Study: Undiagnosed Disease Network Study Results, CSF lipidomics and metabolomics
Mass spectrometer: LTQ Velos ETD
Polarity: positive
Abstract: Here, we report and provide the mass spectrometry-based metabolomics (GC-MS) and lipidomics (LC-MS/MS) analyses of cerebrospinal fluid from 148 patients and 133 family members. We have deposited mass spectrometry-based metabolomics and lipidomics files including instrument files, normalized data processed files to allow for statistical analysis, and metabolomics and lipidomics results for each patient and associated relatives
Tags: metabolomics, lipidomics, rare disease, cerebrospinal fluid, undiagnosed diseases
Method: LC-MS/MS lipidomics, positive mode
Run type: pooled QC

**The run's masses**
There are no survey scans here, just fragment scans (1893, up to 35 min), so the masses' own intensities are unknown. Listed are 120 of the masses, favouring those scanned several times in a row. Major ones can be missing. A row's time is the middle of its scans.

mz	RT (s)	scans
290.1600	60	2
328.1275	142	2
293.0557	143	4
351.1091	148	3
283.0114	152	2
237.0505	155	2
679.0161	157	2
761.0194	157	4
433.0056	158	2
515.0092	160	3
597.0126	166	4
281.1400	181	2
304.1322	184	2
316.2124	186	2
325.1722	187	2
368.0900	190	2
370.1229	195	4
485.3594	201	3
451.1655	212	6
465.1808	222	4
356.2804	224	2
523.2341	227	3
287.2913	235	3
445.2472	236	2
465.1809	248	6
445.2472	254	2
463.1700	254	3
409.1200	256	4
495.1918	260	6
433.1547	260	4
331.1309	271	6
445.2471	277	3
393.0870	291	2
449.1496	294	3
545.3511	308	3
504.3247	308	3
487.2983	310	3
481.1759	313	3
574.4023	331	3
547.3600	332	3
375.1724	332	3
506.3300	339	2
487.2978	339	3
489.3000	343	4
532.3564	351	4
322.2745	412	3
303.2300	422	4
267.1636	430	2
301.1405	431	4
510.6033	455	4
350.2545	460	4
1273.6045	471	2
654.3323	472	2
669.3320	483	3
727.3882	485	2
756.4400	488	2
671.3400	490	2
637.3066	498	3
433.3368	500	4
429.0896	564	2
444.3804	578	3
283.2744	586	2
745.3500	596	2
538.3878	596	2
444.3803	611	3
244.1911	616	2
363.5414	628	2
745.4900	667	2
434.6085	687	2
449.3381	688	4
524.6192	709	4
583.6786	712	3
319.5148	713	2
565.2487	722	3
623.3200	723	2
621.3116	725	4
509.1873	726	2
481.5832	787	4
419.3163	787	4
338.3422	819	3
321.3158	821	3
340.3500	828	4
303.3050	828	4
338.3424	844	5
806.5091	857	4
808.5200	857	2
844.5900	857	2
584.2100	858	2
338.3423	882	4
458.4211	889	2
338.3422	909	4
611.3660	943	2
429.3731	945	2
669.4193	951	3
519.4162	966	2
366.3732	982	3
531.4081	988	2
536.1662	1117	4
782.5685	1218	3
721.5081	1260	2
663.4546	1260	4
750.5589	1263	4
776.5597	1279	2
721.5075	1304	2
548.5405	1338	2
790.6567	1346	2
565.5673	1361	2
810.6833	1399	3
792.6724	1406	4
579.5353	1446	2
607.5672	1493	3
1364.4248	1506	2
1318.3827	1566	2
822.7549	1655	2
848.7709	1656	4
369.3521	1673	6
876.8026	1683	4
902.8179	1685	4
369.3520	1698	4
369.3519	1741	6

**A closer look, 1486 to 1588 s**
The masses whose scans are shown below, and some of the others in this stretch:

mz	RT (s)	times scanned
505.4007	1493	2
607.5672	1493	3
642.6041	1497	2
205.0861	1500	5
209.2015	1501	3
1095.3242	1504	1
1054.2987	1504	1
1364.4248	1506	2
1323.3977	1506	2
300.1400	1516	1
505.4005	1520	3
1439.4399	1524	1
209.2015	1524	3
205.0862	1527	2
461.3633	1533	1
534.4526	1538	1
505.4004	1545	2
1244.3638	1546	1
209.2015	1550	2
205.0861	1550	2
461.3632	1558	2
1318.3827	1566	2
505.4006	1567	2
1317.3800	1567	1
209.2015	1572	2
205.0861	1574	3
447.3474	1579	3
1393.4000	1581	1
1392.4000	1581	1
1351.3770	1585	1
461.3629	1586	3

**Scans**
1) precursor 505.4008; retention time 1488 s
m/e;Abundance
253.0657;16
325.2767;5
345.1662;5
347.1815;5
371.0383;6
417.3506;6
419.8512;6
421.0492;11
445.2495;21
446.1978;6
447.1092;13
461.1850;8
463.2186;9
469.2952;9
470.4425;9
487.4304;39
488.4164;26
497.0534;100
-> Tentative composition C30H53N2O4+. A better scan would help confirm this.

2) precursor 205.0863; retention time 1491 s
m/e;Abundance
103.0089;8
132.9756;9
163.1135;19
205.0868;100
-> Composition C12H13O3+; not identified further. A better scan would help confirm this.

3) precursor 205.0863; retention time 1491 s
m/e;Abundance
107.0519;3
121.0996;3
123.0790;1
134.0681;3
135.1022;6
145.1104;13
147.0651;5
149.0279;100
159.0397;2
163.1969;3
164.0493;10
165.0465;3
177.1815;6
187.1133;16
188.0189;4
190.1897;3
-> Tentative composition C12H13O3+. A better scan would help confirm this. Some main peaks are unassigned, so the spectrum may be mixed.

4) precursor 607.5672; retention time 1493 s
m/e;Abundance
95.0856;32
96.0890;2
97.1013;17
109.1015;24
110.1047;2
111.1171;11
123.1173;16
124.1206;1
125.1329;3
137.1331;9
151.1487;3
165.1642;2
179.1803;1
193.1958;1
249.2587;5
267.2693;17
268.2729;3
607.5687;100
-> Composition C39H75O4+; not identified further. (p = 1.00).
Annotated peaks:
m/z 607.5687 C39H75O4+ (precursor)
m/z 267.2693 C18H35O+
m/z 249.2587 C18H33+
m/z 193.1958 C14H25+
m/z 165.1642 C12H21+
m/z 151.1487 C11H19+
m/z 137.1331 C10H17+
m/z 125.1329 C9H17+
m/z 123.1173 C9H15+
m/z 111.1171 C8H15+
m/z 109.1015 C8H13+
m/z 97.1013 C7H13+
m/z 95.0856 C7H11+

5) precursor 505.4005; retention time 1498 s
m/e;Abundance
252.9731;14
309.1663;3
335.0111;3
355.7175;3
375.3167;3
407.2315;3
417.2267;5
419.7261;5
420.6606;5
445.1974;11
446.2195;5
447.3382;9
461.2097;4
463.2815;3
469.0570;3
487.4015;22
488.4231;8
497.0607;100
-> Tentative composition C30H53N2O4+. A better scan would help confirm this. Some main peaks are unassigned, so the spectrum may be mixed.

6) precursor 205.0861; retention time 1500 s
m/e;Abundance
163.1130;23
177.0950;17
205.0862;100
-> Composition C12H13O3+; not identified further. A better scan would help confirm this.

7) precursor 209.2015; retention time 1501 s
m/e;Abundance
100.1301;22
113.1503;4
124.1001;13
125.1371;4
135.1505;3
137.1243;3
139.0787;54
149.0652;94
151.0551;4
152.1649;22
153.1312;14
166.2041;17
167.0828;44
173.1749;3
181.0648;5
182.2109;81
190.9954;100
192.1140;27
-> Composition C13H25N2+; not identified further. A better scan would help confirm this. Some main peaks are unassigned, so the spectrum may be mixed.

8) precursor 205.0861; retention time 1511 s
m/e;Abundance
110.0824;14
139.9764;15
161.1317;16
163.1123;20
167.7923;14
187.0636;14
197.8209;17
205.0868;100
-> Tentative composition C12H13O3+. A better scan would help confirm this.

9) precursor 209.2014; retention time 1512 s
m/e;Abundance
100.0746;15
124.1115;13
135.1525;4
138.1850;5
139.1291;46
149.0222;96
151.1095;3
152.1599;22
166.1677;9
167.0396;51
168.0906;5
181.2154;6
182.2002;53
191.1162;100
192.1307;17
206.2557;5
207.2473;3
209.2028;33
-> Composition C13H25N2+; not identified further. A better scan would help confirm this. Some main peaks are unassigned, so the spectrum may be mixed.

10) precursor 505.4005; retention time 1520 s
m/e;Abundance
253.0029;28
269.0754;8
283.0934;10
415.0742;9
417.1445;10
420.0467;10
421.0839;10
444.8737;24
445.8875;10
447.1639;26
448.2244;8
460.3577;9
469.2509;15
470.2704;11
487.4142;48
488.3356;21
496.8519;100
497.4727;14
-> Tentative composition C30H53N2O4+. A better scan would help confirm this. Some main peaks are unassigned, so the spectrum may be mixed.

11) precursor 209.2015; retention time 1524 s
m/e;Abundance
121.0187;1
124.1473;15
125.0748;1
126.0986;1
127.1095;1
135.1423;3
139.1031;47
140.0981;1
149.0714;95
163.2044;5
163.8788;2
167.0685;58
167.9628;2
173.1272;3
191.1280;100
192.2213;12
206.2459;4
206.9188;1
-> Composition C13H25N2+; not identified further. A better scan would help confirm this. Some main peaks are unassigned, so the spectrum may be mixed.

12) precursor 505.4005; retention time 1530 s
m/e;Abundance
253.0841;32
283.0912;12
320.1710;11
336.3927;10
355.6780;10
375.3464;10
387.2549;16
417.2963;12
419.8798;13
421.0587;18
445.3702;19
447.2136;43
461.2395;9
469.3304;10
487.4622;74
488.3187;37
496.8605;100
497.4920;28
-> Tentative composition C30H53N2O4+. A better scan would help confirm this. Some main peaks are unassigned, so the spectrum may be mixed.

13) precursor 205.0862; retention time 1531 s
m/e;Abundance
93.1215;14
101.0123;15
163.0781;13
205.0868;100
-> Tentative composition C12H13O3+. A better scan would help confirm this.

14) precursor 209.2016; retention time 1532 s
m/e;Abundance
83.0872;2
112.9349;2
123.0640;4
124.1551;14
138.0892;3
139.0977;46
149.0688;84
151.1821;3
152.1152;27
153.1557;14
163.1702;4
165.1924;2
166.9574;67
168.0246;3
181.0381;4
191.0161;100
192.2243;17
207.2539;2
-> Composition C13H25N2+; not identified further. A better scan would help confirm this. Some main peaks are unassigned, so the spectrum may be mixed.

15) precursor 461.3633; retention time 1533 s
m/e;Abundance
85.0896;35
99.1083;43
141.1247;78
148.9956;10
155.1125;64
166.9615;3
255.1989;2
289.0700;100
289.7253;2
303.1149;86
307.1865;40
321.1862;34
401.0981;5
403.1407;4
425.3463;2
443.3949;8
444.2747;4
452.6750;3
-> Composition C29H49O4+; not identified further. A better scan would help confirm this. Some main peaks are unassigned, so the spectrum may be mixed.

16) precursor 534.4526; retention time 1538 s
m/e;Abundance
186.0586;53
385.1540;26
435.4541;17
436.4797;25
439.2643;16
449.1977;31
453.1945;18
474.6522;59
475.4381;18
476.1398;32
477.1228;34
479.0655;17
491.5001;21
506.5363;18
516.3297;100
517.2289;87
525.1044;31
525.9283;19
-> Tentative composition C33H60NO4+. A better scan would help confirm this.

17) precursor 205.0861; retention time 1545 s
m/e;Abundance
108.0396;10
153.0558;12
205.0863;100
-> Tentative composition C12H13O3+. A better scan would help confirm this. (p = 0.75).
Annotated peaks:
m/z 205.0863 C12H13O3+ (precursor)
m/z 153.0558 C8H9O3+

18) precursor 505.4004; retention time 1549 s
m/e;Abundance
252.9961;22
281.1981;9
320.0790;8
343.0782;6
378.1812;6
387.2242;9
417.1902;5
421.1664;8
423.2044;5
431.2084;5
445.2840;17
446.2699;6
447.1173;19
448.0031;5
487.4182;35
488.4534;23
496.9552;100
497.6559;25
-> Tentative composition C30H53N2O4+. A better scan would help confirm this. Some main peaks are unassigned, so the spectrum may be mixed.

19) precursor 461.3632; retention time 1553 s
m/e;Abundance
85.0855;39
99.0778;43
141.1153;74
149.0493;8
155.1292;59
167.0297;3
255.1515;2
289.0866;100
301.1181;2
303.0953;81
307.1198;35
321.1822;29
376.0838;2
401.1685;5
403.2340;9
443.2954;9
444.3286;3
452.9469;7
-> Composition C29H49O4+; not identified further. A better scan would help confirm this. Some main peaks are unassigned, so the spectrum may be mixed.

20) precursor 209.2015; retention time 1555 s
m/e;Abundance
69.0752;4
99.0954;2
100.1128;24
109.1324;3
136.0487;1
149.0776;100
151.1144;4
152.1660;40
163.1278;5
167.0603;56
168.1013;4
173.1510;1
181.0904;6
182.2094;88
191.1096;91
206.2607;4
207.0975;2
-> Composition C13H25N2+; not identified further. A better scan would help confirm this. Some main peaks are unassigned, so the spectrum may be mixed.

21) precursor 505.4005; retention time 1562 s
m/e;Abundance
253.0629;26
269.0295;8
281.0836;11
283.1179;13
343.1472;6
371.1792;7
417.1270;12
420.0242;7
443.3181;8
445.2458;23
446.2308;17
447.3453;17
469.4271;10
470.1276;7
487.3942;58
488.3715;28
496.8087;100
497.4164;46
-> Tentative composition C30H53N2O4+. A better scan would help confirm this.

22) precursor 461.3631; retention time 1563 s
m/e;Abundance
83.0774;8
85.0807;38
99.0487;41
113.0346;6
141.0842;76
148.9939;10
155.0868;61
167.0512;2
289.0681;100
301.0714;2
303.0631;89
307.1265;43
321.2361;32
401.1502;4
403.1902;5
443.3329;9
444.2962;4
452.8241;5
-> Composition C29H49O4+; not identified further. A better scan would help confirm this. Some main peaks are unassigned, so the spectrum may be mixed.

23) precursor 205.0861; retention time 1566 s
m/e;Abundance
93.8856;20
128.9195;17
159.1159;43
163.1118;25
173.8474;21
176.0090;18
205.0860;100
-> Tentative composition C12H13O3+. A better scan would help confirm this.

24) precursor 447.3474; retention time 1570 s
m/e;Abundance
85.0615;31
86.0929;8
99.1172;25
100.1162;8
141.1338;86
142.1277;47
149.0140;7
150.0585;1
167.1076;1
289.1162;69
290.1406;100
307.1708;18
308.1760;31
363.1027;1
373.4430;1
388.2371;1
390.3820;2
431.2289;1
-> Tentative composition C28H47O4+. Some main peaks are unassigned, so the spectrum may be mixed.

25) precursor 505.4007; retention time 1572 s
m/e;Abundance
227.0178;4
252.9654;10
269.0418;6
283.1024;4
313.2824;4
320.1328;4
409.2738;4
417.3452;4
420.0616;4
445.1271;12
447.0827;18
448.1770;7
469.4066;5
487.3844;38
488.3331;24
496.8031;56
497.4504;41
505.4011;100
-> Tentative composition C30H53N2O4+. A better scan would help confirm this.

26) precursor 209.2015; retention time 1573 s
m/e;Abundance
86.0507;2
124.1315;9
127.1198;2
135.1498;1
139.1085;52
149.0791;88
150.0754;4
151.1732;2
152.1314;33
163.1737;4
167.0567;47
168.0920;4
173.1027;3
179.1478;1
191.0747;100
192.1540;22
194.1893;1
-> Composition C13H25N2+; not identified further. A better scan would help confirm this. Some main peaks are unassigned, so the spectrum may be mixed.

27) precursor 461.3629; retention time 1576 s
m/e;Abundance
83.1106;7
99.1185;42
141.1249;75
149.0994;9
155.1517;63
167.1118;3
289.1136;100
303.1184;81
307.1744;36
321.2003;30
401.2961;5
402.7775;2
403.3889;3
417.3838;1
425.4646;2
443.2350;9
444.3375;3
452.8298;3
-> Tentative composition C29H49O4+. This ion alone may not settle the call. Some main peaks are unassigned, so the spectrum may be mixed.

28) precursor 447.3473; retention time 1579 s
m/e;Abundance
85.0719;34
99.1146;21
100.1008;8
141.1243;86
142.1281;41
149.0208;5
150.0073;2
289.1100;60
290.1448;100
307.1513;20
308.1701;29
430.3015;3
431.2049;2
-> Tentative composition C28H47O4+. Some main peaks are unassigned, so the spectrum may be mixed.

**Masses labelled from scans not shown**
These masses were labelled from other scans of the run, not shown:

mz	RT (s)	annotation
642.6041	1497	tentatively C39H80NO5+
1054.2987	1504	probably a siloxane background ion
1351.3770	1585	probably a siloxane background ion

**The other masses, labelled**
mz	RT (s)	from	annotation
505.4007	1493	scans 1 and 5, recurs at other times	tentatively C30H53N2O4+ (perhaps background, or a peak's tail)
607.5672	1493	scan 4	C39H75O4+
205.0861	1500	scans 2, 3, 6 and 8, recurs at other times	probably C12H13O3+ (perhaps background, or a peak's tail)
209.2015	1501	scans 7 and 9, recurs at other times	probably C13H25N2+ (the spectrum may be mixed) (perhaps background, or a peak's tail)
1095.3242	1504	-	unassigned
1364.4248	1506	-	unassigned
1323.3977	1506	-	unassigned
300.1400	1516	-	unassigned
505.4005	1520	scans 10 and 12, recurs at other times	tentatively C30H53N2O4+ (the spectrum may be mixed) (perhaps background, or a peak's tail)
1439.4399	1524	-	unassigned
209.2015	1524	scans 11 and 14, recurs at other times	probably C13H25N2+ (the spectrum may be mixed) (perhaps background, or a peak's tail)
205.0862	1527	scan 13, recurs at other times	tentatively C12H13O3+ (perhaps background, or a peak's tail)
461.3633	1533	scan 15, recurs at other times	probably C29H49O4+ (the spectrum may be mixed) (perhaps background, or a peak's tail)
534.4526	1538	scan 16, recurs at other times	tentatively C33H60NO4+ (perhaps background, or a peak's tail)
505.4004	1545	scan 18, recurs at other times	tentatively C30H53N2O4+ (the spectrum may be mixed) (perhaps background, or a peak's tail)
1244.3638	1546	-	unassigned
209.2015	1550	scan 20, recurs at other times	probably C13H25N2+ (the spectrum may be mixed) (perhaps background, or a peak's tail)
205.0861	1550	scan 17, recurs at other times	tentatively C12H13O3+ (perhaps background, or a peak's tail)
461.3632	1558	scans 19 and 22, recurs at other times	probably C29H49O4+ (the spectrum may be mixed) (perhaps background, or a peak's tail)
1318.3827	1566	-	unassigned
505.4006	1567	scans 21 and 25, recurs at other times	tentatively C30H53N2O4+ (perhaps background, or a peak's tail)
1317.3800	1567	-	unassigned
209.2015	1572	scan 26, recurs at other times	probably C13H25N2+ (the spectrum may be mixed) (perhaps background, or a peak's tail)
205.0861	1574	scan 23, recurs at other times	tentatively C12H13O3+ (perhaps background, or a peak's tail)
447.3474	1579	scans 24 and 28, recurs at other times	tentatively C28H47O4+ (the spectrum may be mixed) (perhaps background, or a peak's tail)
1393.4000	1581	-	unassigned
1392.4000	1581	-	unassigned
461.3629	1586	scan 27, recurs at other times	tentatively C29H49O4+ (the spectrum may be mixed) (perhaps background, or a peak's tail)